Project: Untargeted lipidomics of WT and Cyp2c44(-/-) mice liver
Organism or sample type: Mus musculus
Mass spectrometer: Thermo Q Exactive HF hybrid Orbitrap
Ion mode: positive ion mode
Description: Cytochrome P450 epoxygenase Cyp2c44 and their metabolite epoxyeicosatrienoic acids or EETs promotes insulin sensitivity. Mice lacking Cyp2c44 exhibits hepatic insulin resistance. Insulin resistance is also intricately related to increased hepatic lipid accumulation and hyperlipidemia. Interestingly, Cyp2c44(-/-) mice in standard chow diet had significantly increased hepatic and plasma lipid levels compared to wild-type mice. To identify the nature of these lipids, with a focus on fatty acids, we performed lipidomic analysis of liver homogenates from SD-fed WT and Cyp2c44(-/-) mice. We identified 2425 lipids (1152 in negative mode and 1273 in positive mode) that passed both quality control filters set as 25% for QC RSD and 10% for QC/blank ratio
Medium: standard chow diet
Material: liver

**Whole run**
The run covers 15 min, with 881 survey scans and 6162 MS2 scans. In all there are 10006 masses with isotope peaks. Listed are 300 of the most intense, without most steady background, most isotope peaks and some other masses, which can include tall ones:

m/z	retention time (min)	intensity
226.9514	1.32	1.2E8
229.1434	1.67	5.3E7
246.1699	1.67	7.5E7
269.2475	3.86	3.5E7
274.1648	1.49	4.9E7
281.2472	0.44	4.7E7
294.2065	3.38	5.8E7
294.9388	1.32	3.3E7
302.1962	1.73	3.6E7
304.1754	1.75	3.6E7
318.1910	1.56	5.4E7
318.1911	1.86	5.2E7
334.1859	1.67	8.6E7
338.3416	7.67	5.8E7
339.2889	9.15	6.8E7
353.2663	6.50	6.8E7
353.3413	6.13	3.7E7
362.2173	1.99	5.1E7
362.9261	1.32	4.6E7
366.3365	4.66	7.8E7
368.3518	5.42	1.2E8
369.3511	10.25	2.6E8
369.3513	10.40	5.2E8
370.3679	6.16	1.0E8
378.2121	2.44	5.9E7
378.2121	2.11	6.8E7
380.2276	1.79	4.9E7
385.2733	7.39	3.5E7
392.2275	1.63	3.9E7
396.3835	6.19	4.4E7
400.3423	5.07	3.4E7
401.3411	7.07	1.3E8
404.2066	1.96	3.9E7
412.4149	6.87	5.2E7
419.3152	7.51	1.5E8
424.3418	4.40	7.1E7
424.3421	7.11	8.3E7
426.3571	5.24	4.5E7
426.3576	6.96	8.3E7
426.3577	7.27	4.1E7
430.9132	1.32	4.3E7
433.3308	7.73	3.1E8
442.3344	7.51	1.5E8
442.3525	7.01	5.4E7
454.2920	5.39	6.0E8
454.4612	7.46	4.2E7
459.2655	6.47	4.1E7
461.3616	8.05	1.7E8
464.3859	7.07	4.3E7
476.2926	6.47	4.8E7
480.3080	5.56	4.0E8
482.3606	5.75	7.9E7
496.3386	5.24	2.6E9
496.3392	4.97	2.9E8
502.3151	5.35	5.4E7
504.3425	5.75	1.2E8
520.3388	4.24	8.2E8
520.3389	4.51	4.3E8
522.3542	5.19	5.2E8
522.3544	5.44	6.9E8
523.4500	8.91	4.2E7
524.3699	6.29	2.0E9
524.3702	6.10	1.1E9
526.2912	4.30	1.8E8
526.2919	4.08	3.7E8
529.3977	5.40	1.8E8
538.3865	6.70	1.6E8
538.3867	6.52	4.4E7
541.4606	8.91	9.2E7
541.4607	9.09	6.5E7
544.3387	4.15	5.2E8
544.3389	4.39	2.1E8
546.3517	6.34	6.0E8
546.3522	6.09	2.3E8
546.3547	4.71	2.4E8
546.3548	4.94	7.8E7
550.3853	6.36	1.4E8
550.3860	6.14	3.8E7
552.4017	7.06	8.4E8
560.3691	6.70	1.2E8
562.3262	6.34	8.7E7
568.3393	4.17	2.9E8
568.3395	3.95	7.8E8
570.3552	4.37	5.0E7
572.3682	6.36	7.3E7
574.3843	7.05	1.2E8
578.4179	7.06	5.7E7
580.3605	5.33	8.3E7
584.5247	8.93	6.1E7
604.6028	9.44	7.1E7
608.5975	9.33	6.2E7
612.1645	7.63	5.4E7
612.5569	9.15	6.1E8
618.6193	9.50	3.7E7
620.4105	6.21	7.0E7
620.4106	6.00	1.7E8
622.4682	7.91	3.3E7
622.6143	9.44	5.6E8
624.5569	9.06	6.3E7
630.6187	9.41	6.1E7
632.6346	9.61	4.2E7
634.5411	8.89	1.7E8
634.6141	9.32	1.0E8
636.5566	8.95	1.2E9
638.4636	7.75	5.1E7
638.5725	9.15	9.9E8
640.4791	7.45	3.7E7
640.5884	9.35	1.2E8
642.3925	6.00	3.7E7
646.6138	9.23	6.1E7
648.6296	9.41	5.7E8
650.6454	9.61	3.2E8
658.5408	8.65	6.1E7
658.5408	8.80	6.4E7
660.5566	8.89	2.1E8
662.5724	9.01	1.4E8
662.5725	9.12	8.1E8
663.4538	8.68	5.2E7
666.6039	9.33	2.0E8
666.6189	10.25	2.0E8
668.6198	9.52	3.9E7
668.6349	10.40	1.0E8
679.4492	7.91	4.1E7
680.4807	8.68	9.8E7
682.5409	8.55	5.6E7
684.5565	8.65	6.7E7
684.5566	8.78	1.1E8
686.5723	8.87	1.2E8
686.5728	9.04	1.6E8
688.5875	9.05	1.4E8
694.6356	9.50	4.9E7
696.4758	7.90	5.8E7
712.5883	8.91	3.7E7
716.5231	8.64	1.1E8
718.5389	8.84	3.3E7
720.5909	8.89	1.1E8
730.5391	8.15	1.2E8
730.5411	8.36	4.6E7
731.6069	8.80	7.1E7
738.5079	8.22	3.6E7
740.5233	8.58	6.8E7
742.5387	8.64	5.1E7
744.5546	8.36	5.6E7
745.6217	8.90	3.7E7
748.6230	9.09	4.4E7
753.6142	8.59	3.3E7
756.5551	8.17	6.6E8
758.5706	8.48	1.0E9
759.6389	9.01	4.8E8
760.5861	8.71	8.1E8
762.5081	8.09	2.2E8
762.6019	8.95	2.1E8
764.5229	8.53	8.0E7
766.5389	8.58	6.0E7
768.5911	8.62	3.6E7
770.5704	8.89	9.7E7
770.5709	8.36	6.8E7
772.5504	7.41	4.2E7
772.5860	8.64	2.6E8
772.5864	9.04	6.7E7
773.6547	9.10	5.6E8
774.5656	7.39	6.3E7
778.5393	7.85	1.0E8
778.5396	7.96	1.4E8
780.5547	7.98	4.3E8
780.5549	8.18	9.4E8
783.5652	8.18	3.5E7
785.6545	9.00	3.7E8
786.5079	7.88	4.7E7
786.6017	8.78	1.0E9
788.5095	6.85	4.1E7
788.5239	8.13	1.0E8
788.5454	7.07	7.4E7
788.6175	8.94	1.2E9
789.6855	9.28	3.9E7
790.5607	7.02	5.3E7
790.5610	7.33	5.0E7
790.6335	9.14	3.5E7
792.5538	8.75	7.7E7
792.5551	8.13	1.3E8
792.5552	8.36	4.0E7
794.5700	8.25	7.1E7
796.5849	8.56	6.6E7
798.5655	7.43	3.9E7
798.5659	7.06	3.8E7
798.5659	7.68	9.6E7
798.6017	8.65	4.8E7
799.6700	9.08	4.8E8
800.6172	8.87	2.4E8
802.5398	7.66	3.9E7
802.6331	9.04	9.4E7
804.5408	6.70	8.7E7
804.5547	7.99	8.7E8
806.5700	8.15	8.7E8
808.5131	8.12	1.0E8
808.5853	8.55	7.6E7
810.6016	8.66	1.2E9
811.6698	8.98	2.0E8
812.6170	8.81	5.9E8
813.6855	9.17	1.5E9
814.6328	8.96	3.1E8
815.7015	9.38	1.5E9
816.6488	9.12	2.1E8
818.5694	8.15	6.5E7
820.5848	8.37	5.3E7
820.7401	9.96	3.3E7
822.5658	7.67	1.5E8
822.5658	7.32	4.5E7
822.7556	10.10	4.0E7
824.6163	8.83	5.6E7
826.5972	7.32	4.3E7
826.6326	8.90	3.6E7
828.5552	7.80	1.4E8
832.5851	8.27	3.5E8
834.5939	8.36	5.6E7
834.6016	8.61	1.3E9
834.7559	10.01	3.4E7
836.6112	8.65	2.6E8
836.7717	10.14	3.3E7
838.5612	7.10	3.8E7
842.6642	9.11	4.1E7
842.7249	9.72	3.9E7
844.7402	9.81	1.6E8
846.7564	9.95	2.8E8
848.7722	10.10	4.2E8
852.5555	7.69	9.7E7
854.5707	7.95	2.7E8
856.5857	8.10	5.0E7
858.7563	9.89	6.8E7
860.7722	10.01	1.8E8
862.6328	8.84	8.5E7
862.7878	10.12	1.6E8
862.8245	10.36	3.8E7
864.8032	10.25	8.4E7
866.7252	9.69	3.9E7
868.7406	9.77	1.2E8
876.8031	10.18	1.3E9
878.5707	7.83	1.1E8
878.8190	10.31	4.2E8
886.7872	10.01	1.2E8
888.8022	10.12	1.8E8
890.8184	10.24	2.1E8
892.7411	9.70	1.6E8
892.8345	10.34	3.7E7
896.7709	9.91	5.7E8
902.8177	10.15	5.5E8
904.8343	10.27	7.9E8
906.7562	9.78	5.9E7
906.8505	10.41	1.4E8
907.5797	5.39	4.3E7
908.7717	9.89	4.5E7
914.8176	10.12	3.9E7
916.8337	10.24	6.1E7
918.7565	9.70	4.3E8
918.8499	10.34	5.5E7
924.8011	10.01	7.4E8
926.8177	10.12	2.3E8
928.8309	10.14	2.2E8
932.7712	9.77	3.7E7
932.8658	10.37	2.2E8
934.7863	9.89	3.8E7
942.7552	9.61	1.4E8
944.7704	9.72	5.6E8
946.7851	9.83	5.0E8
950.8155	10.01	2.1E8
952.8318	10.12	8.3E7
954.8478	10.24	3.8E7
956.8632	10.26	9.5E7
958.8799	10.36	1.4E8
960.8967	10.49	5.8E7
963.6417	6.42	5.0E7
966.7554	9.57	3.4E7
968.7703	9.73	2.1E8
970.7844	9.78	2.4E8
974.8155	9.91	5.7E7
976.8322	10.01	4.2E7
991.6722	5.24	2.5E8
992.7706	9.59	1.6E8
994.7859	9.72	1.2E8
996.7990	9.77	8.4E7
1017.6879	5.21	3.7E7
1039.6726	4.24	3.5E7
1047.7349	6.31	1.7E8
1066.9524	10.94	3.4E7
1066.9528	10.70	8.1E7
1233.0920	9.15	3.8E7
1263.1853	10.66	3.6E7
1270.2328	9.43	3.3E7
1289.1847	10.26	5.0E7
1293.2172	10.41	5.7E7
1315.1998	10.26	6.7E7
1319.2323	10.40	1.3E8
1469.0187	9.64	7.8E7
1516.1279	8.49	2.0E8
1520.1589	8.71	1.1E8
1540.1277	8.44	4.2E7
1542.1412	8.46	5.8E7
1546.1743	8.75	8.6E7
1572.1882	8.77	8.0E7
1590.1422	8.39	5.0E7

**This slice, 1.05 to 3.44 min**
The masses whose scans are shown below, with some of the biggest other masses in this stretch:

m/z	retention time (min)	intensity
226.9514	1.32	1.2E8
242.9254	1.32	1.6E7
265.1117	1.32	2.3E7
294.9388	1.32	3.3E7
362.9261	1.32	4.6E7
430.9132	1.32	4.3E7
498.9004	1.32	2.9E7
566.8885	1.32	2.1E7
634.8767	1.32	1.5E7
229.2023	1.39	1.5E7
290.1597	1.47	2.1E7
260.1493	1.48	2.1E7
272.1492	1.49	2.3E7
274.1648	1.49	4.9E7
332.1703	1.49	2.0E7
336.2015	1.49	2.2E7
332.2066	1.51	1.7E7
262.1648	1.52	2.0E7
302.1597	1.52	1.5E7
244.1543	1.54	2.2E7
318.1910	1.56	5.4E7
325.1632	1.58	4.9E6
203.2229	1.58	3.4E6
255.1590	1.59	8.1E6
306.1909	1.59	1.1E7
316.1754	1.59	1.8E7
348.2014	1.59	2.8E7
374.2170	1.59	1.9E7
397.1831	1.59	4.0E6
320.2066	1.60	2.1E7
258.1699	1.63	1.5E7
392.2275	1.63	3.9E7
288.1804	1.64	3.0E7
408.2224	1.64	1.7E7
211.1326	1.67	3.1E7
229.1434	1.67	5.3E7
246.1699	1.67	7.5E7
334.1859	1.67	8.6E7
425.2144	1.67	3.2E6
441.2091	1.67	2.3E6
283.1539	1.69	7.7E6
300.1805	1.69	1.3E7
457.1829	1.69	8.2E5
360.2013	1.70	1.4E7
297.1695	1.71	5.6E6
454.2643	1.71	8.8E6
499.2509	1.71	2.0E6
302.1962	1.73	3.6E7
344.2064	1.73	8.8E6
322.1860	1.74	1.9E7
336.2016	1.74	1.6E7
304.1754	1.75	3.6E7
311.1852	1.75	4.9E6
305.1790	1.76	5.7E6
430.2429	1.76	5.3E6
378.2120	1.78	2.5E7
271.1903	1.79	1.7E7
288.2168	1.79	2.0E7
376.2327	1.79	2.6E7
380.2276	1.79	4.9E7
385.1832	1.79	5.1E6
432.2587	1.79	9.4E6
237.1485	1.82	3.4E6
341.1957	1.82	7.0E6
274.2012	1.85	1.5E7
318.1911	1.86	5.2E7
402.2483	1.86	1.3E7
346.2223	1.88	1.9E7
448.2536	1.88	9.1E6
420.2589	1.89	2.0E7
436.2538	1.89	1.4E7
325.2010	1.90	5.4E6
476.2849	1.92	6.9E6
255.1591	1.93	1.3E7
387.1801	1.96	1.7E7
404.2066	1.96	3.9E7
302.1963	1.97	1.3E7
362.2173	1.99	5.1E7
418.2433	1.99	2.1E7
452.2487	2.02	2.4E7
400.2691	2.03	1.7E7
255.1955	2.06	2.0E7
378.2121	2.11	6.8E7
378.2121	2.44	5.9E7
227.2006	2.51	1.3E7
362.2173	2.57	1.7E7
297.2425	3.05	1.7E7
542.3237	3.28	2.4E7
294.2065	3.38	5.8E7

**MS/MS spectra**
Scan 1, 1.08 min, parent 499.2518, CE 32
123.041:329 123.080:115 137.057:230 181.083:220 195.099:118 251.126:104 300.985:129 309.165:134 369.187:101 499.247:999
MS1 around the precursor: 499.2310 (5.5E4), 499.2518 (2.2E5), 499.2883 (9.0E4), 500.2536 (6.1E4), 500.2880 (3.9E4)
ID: Formula candidates: C23H40NaO10+, score 0.35.

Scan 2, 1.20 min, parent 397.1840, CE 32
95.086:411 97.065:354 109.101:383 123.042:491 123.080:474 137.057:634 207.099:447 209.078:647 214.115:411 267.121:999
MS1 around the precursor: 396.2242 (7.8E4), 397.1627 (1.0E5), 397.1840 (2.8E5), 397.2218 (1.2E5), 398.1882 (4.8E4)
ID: Low-mass fragments fit 109.101 C8H13+, 95.086 C7H11+. Formula candidates: C18H30NaO8+, score 0.10. The spectrum may be mixed.

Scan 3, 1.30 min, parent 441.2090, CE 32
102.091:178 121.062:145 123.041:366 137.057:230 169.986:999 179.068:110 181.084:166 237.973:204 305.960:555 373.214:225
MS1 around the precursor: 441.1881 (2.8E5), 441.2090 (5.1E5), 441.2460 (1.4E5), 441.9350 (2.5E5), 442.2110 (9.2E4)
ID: Tentative composition C20H34NaO9+. This ion alone may not settle the call.

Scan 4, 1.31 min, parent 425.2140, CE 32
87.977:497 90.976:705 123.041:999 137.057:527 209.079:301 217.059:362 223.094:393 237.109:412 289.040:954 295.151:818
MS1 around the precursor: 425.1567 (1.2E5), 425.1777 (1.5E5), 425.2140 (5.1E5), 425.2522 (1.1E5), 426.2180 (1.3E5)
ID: Unknown.

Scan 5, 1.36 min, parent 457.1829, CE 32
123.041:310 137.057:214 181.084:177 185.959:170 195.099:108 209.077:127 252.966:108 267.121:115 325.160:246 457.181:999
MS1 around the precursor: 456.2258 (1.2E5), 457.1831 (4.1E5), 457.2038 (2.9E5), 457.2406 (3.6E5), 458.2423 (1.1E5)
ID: Unassigned. The spectrum may be mixed.

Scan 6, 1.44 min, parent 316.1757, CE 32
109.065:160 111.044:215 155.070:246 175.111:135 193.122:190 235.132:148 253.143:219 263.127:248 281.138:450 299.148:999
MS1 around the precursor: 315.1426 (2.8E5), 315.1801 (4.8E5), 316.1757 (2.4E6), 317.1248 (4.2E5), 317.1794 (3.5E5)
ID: C15H26NO6+; most likely C15H22O6 as [M+NH4]+. No structure assigned. Estimated probability 0.97.
Peak assignments:
299.148 C15H23O6+ (NH3 lost)
281.138 C15H21O5+ (H2O + NH3 lost)
263.127 C15H19O4+ (2 H2O + NH3 lost)
253.143 C14H21O4+ (CH5NO2 lost)
235.132 C14H19O3+
193.122 C12H17O2+
175.111 C12H15O+
155.070 C8H11O3+
111.044 C6H7O2+
109.065 C7H9O+

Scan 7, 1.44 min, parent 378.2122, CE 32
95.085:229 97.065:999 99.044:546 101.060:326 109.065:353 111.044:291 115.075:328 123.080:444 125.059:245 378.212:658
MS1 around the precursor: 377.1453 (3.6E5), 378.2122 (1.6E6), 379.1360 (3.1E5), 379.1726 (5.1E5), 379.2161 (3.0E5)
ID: C17H32NO8+; most likely C17H28O8 as [M+NH4]+. No structure assigned. Estimated probability 0.88.
Peak assignments:
378.212 C17H32NO8+ precursor
125.059 C7H9O2+
115.075 C6H11O2+
111.044 C6H7O2+
109.065 C7H9O+
101.060 C5H9O2+
99.044 C5H7O2+
97.065 C6H9O+
95.085 C7H11+

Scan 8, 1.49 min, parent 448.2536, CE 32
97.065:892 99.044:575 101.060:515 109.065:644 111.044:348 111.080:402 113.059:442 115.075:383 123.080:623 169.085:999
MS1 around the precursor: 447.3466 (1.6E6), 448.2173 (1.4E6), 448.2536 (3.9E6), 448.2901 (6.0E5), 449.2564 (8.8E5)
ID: Tentative composition C21H38NO9+. This ion alone may not settle the call. Estimated probability 0.80.
Peak assignments:
169.085 C9H13O3+
115.075 C6H11O2+
113.059 C6H9O2+
111.080 C7H11O+
111.044 C6H7O2+
109.065 C7H9O+
101.060 C5H9O2+
99.044 C5H7O2+
97.065 C6H9O+

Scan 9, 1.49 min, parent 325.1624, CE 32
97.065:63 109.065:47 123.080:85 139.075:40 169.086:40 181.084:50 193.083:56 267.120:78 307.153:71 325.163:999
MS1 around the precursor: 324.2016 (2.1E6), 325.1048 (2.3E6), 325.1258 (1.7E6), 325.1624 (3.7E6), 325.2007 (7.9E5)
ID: Tentative composition C15H26NaO6+. This ion alone may not settle the call. Estimated probability 0.67. The spectrum may be mixed.
Peak assignments:
325.163 C15H26NaO6+ precursor
267.120 C12H20NaO5+ (C3H6O lost)
193.083 C9H14NaO3+
181.084 C10H13O3+
169.086 C9H13O3+
139.075 C8H11O2+
109.065 C7H9O+
97.065 C6H9O+

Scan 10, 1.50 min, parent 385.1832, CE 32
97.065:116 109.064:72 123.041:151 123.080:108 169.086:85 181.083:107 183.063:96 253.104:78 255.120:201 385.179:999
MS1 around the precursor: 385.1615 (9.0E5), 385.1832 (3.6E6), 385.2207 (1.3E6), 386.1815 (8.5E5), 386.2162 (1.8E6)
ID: Unknown.

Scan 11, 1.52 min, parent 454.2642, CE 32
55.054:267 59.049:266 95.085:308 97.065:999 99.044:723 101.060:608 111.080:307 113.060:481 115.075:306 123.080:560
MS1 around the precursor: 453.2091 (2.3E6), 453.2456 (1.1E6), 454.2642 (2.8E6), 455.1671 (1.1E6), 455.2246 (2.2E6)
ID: Formula candidates: C20H40NO10+, score 0.53. Assuming C20H40NO10+: assigned product ions: 115.075 C6H11O2+, 113.060 C6H9O2+, 111.080 C7H11O+, 101.060 C5H9O2+, 99.044 C5H7O2+, 97.065 C6H9O+, 95.085 C7H11+, 59.049 C3H7O+, 55.054 C4H7+.

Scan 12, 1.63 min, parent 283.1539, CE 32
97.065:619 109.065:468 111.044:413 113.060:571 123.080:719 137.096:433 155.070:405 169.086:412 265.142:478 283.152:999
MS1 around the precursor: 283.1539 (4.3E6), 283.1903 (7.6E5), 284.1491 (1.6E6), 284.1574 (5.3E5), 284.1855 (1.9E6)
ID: The ion is C15H23O5+. Estimated probability 1.00.
Peak assignments:
283.152 C15H23O5+ precursor
265.142 C15H21O4+ (H2O lost)
169.086 C9H13O3+
155.070 C8H11O3+
137.096 C9H13O+
113.060 C6H9O2+
111.044 C6H7O2+
109.065 C7H9O+
97.065 C6H9O+

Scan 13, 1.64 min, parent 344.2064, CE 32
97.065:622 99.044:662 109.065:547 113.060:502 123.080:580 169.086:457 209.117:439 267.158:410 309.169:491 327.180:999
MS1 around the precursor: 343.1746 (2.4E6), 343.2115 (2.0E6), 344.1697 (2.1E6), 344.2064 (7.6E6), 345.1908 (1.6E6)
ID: C17H30NO6+; most likely C17H26O6 as [M+NH4]+. No structure assigned. Estimated probability 0.91.
Peak assignments:
327.180 C17H27O6+ (NH3 lost)
309.169 C17H25O5+ (H2O + NH3 lost)
267.158 C15H23O4+ (C2H7NO2 lost)
209.117 C12H17O3+
169.086 C9H13O3+
113.060 C6H9O2+
109.065 C7H9O+
99.044 C5H7O2+
97.065 C6H9O+

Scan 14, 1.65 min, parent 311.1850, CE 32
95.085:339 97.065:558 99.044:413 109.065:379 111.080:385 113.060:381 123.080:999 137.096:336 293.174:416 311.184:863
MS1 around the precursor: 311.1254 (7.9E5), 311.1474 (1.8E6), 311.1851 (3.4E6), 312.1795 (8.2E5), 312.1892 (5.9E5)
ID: The ion is C13H28KN4O2+. This ion alone may not settle the call. Estimated probability 0.94.
Peak assignments:
311.184 C13H28KN4O2+ precursor
293.174 C13H26KN4O+ (H2O lost)
137.096 C9H13O+
113.060 C6H9O2+
111.080 C7H11O+
109.065 C7H9O+
99.044 C5H7O2+
97.065 C6H9O+
95.085 C7H11+

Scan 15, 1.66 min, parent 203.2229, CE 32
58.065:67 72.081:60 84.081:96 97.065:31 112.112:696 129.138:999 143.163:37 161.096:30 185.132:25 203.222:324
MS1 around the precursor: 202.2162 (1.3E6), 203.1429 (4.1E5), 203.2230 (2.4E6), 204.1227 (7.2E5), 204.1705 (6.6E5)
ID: C10H26N4, seen as [M+H]+. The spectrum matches Spermine, C(CCN)NCCCCNCCCN (MSI level 2). Belongs to Organic nitrogen compounds > Organonitrogen compounds.
Peak assignments:
203.222 C10H27N4+ precursor
129.138 C7H17N2+ (*CCCCNCCCN)
84.081 C5H10N+
72.081 C4H10N+
58.065 C3H8N+

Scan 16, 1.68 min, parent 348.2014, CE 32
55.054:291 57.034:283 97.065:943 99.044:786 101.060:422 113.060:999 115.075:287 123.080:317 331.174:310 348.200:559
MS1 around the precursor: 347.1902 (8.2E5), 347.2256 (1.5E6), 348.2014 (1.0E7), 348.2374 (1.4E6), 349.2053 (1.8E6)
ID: C16H30NO7+; most likely C16H26O7 as [M+NH4]+. No structure assigned. Estimated probability 0.90.
Peak assignments:
348.200 C16H30NO7+ precursor
331.174 C16H27O7+ (NH3 lost)
115.075 C6H11O2+
113.060 C6H9O2+
101.060 C5H9O2+
99.044 C5H7O2+
97.065 C6H9O+
57.034 C3H5O+
55.054 C4H7+

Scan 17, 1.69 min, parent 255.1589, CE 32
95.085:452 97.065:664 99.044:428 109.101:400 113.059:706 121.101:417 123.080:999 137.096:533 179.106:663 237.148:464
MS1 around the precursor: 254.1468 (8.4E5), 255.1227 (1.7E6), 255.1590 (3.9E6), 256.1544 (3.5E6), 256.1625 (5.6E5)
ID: The ion is C14H23O4+. Estimated probability 0.94.
Peak assignments:
237.148 C14H21O3+ (H2O lost)
179.106 C11H15O2+ (C3H8O2 lost)
137.096 C9H13O+
113.059 C6H9O2+
109.101 C8H13+
99.044 C5H7O2+
97.065 C6H9O+
95.085 C7H11+

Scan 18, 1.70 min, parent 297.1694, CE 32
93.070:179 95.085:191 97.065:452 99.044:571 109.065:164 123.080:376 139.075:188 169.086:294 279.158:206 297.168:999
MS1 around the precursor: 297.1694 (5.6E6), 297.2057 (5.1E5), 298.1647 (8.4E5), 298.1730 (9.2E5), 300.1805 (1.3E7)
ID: The ion is C16H25O5+. Estimated probability 0.97.
Peak assignments:
297.168 C16H25O5+ precursor
279.158 C16H23O4+ (H2O lost)
169.086 C9H13O3+
139.075 C8H11O2+
109.065 C7H9O+
99.044 C5H7O2+
97.065 C6H9O+
95.085 C7H11+
93.070 C7H9+

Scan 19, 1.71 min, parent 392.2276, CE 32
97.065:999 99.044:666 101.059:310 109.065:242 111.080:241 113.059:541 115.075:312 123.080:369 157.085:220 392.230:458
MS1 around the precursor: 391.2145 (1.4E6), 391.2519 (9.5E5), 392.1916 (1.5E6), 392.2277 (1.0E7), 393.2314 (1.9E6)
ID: C18H34NO8+; most likely C18H30O8 as [M+NH4]+. No structure assigned. Estimated probability 0.96.
Peak assignments:
392.230 C18H34NO8+ precursor
157.085 C8H13O3+
115.075 C6H11O2+
113.059 C6H9O2+
111.080 C7H11O+
109.065 C7H9O+
101.059 C5H9O2+
99.044 C5H7O2+
97.065 C6H9O+

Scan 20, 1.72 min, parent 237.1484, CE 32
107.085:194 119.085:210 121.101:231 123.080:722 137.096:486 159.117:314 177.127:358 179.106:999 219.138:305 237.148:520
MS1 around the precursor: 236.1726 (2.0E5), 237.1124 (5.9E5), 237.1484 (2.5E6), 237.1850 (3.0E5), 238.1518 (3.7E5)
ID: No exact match. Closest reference: Dihydroartemisinin, CC1CCC2C(C)C(O)OC3OC4(C)CCC1C32OO4 ([M+H-2H2O]+ 249.1485), shifted by -12.0000 (-C). (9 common, 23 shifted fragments) That gives C14H21O3+. The formula is firmer than the structure.
Peak assignments:
237.148 C14H21O3+ precursor
219.138 C14H19O2+ (H2O lost)
179.106 C11H15O2+ (C3H6O lost)
177.127 C12H17O+ (C2H4O2 lost)
159.117 C12H15+ (C2H6O3 lost)
137.096 C9H13O+
119.085 C9H11+
107.085 C8H11+

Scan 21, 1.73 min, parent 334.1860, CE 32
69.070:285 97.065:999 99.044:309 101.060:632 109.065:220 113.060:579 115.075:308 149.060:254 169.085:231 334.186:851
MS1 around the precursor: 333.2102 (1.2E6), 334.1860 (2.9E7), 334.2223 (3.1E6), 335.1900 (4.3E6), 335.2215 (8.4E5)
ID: The ion is C15H28NO7+. Estimated probability 0.98.
Peak assignments:
334.186 C15H28NO7+ precursor
169.085 C9H13O3+
149.060 C9H9O2+
115.075 C6H11O2+
113.060 C6H9O2+
109.065 C7H9O+
101.060 C5H9O2+
99.044 C5H7O2+
97.065 C6H9O+
69.070 C5H9+

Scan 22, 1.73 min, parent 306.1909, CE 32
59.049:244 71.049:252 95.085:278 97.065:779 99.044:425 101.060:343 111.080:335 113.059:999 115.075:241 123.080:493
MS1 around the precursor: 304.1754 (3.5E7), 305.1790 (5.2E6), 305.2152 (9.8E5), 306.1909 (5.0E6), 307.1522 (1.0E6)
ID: C14H28NO6+; most likely C14H24O6 as [M+NH4]+. No structure assigned. Estimated probability 0.80.
Peak assignments:
115.075 C6H11O2+
113.059 C6H9O2+
111.080 C7H11O+
101.060 C5H9O2+
99.044 C5H7O2+
97.065 C6H9O+
95.085 C7H11+
71.049 C4H7O+
59.049 C3H7O+

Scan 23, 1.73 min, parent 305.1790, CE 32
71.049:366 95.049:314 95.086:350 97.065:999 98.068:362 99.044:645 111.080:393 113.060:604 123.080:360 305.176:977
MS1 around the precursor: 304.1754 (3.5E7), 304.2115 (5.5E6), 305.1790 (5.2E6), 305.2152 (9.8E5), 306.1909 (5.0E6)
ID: The ion is C14H26NO6+. The selected precursor is its M+1 isotope peak. Estimated probability 0.91.

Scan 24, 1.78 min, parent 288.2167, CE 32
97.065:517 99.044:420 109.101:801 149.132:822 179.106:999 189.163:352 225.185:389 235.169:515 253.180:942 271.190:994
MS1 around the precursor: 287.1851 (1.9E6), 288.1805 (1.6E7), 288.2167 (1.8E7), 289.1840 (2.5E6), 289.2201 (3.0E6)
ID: C15H30NO4+; most likely C15H26O4 as [M+NH4]+. No structure assigned. Estimated probability 0.98.
Peak assignments:
271.190 C15H27O4+ (NH3 lost)
253.180 C15H25O3+ (H2O + NH3 lost)
235.169 C15H23O2+ (2 H2O + NH3 lost)
225.185 C14H25O2+ (CH5NO2 lost)
189.163 C14H21+
149.132 C11H17+
109.101 C8H13+
99.044 C5H7O2+
97.065 C6H9O+

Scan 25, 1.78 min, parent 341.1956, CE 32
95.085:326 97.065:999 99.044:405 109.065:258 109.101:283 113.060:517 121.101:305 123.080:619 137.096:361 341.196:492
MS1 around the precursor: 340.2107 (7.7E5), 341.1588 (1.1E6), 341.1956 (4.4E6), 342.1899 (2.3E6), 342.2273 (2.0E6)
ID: Tentative composition C18H29O6+. Estimated probability 0.80.
Peak assignments:
341.196 C18H29O6+ precursor
137.096 C9H13O+
113.060 C6H9O2+
109.101 C8H13+
109.065 C7H9O+
99.044 C5H7O2+
97.065 C6H9O+
95.085 C7H11+

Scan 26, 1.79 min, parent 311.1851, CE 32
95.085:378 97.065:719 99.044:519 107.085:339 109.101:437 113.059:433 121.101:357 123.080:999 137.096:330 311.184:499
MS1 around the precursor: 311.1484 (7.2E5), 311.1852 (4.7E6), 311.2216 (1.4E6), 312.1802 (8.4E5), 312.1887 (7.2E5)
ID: The ion is C17H27O5+. Estimated probability 0.93.
Peak assignments:
311.184 C17H27O5+ precursor
137.096 C9H13O+
113.059 C6H9O2+
109.101 C8H13+
107.085 C8H11+
99.044 C5H7O2+
97.065 C6H9O+
95.085 C7H11+

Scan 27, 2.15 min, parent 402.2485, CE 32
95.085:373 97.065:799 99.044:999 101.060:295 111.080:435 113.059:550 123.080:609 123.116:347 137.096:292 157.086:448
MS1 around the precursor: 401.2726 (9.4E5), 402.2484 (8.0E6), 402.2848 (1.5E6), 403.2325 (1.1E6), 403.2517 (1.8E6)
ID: Tentative composition C20H36NO7+. Estimated probability 0.76.
Peak assignments:
157.086 C8H13O3+
137.096 C9H13O+
113.059 C6H9O2+
111.080 C7H11O+
101.060 C5H9O2+
99.044 C5H7O2+
97.065 C6H9O+
95.085 C7H11+

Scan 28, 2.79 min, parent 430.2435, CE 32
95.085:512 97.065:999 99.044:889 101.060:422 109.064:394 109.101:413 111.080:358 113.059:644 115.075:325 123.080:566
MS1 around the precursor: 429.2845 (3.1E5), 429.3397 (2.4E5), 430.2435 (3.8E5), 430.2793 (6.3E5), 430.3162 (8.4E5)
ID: Tentative composition C21H36NO8+. This spectrum alone may not be enough to confirm it. Estimated probability 0.62. The spectrum may be mixed.
Peak assignments:
115.075 C6H11O2+
113.059 C6H9O2+
111.080 C7H11O+
109.101 C8H13+
109.064 C7H9O+
101.060 C5H9O2+
99.044 C5H7O2+
97.065 C6H9O+
95.085 C7H11+

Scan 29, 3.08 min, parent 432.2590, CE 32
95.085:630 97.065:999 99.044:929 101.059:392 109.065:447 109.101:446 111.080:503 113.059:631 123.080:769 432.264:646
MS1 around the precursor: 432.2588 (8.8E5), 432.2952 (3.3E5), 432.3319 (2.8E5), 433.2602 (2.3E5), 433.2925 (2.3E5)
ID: Formula candidates: C21H38NO8+, score 0.84. If right, neutral C21H34O8, [M+NH4]+. Assuming C21H38NO8+: assigned product ions: 113.059 C6H9O2+, 111.080 C7H11O+, 109.101 C8H13+, 109.065 C7H9O+, 101.059 C5H9O2+, 99.044 C5H7O2+, 97.065 C6H9O+, 95.085 C7H11+. The spectrum may be mixed.

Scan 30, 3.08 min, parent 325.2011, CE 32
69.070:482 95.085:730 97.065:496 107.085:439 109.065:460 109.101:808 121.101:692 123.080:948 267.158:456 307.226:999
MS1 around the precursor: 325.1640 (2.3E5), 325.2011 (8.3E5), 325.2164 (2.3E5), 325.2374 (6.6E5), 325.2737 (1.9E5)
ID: Low-mass fragments fit 109.101 C8H13+, 107.085 C8H11+, 95.085 C7H11+, 69.070 C5H9+. The spectrum may be mixed.

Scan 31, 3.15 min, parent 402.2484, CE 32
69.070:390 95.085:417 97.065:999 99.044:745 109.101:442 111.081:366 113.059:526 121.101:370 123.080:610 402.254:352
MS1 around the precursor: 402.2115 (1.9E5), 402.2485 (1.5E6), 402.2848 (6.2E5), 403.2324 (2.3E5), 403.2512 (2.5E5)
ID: Tentative composition C20H36NO7+. Estimated probability 0.80.
Peak assignments:
113.059 C6H9O2+
111.081 C7H11O+
109.101 C8H13+
99.044 C5H7O2+
97.065 C6H9O+
95.085 C7H11+
69.070 C5H9+

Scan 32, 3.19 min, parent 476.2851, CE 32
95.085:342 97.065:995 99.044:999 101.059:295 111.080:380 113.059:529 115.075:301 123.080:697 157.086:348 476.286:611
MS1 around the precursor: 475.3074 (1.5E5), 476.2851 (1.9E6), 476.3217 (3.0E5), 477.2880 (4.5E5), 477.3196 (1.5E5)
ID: Tentative composition C23H42NO9+. Estimated probability 0.55.
Peak assignments:
476.286 C23H42NO9+ precursor
157.086 C8H13O3+
115.075 C6H11O2+
113.059 C6H9O2+
111.080 C7H11O+
101.059 C5H9O2+
99.044 C5H7O2+
97.065 C6H9O+
95.085 C7H11+

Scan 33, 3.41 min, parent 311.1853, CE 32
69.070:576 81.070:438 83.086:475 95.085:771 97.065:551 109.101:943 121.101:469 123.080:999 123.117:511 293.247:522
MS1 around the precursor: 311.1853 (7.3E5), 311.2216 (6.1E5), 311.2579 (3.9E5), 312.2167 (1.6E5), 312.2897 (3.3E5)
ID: Tentative composition C17H27O5+. This spectrum alone may not be enough to confirm it. Estimated probability 0.61. The spectrum may be mixed.
Peak assignments:
109.101 C8H13+
97.065 C6H9O+
95.085 C7H11+
83.086 C6H11+
81.070 C6H9+
69.070 C5H9+

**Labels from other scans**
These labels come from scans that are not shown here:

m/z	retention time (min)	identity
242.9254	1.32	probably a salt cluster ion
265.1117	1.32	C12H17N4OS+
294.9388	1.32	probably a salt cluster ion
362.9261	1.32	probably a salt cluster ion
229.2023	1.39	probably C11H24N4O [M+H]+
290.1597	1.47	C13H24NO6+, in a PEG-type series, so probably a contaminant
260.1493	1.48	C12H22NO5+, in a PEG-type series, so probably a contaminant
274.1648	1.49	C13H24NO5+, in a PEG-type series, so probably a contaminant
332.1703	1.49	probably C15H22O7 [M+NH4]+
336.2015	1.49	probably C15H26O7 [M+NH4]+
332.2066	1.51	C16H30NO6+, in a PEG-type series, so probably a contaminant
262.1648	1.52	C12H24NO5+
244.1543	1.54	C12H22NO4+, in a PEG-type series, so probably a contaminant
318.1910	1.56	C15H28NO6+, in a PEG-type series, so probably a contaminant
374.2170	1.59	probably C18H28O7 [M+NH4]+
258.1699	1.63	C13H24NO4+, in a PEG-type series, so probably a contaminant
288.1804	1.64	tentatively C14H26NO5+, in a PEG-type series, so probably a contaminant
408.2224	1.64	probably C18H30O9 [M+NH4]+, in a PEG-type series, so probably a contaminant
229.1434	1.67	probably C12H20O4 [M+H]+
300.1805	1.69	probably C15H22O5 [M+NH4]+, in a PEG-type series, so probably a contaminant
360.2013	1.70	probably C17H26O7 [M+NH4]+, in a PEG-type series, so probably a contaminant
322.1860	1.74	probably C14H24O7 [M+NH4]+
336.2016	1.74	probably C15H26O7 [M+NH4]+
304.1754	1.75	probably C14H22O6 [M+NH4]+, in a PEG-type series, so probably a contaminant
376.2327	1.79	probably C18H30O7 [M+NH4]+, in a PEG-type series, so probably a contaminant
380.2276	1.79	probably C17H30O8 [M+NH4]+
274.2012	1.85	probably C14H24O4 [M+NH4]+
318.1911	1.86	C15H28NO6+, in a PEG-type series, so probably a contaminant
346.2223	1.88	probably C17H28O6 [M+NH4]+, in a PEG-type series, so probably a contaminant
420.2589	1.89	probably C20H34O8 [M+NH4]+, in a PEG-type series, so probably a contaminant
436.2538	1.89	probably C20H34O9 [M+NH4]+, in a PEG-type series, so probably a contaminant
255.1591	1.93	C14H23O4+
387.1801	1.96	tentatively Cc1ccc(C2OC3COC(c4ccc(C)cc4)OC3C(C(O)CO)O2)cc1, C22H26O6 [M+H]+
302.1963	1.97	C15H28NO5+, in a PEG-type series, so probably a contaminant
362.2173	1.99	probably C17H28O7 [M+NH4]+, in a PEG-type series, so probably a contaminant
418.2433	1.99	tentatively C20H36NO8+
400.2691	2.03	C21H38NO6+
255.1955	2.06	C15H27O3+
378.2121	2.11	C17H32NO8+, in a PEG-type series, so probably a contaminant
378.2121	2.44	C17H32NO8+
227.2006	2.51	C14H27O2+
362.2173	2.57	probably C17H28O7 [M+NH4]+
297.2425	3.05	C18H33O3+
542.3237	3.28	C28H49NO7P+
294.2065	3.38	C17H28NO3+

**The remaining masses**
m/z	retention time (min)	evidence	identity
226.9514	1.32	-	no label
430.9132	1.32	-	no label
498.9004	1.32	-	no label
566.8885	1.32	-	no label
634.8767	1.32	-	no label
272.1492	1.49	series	likely an ethoxylated polymer, in a series with steps of C2H4O
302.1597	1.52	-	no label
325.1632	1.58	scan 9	tentatively C15H26NaO6+ (the spectrum may be mixed)
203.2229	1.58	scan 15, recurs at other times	putatively Spermine, C10H26N4 [M+H]+ (perhaps background, or a peak's tail)
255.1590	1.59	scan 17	C14H23O4+
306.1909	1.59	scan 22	probably C14H24O6 [M+NH4]+
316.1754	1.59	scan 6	probably C15H22O6 [M+NH4]+, in a PEG-type series, so probably a contaminant
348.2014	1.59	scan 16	probably C16H26O7 [M+NH4]+, in a PEG-type series, so probably a contaminant
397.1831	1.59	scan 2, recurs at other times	no label (perhaps background, or a peak's tail)
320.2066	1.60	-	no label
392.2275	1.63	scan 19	probably C18H30O8 [M+NH4]+, in a PEG-type series, so probably a contaminant
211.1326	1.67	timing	probably [M+H-H2O]+ of the molecule that gives 229.1434 (C12H20O4)
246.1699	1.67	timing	probably [M+NH4]+ of the molecule that gives 229.1434 (C12H20O4)
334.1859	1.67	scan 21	C15H28NO7+, in a PEG-type series, so probably a contaminant
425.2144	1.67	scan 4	no label
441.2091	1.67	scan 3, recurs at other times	tentatively C20H34NaO9+ (perhaps background, or a peak's tail)
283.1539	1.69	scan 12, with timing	probably [M+H]+ of the molecule that gives 300.1805 (C15H22O5), in a PEG-type series, so probably a contaminant
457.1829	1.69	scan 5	no label
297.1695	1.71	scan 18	C16H25O5+
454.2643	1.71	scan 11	no label
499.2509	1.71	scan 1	no label
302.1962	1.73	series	likely an ethoxylated polymer, in a series with steps of C2H4O
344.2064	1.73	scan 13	probably C17H26O6 [M+NH4]+, in a PEG-type series, so probably a contaminant
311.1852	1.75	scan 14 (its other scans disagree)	probably C13H28KN4O2+
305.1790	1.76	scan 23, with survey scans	probably an isotope peak of 304.1754
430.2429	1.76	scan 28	tentatively C21H36NO8+ (the spectrum may be mixed)
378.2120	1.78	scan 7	probably C17H28O8 [M+NH4]+, in a PEG-type series, so probably a contaminant
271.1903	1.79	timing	probably [M+H]+ of the molecule that gives 288.2168 (C15H26O4)
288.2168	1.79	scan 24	probably C15H26O4 [M+NH4]+
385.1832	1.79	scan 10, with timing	probably [M+Na]+ of the molecule that gives 380.2276 (C17H30O8)
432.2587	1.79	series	likely an ethoxylated polymer, in a series with steps of C2H4O
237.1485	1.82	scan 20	C14H21O3+
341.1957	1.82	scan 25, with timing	probably [M+H-H2O]+ of the molecule that gives 376.2327 (C18H30O7), in a PEG-type series, so probably a contaminant
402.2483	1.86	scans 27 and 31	tentatively C20H36NO7+
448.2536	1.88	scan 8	tentatively C21H38NO9+, in a PEG-type series, so probably a contaminant
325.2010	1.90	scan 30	no label
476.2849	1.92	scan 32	tentatively C23H42NO9+, in a PEG-type series, so probably a contaminant
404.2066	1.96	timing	probably [M+NH4]+ of the molecule that gives 387.1801 (C22H26O6)
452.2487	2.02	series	likely an ethoxylated polymer, in a series with steps of C2H4O

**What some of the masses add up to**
- At 1.67 min, 3 masses probably come from one molecule, C12H20O4: 229.1434 [M+H]+, 246.1699 [M+NH4]+ and 211.1326 [M+H-H2O]+.
- At 1.69 min, 2 masses probably come from one molecule, C15H22O5, in a PEG-type series, so probably a contaminant: 300.1805 [M+NH4]+ and 283.1539 [M+H]+.
- At 1.79 min, 2 masses probably come from one molecule, C15H26O4: 288.2168 [M+NH4]+ and 271.1903 [M+H]+.
- At 1.79 min, 2 masses probably come from one molecule, C17H30O8: 380.2276 [M+NH4]+ and 385.1832 [M+Na]+.
- At 1.79 min, 2 masses probably come from one molecule, C18H30O7, in a PEG-type series, so probably a contaminant: 376.2327 [M+NH4]+ and 341.1957 [M+H-H2O]+.
- At 1.96 min, 2 masses probably come from one molecule, tentatively Cc1ccc(C2OC3COC(c4ccc(C)cc4)OC3C(C(O)CO)O2)cc1 (C22H26O6): 387.1801 [M+H]+ and 404.2066 [M+NH4]+.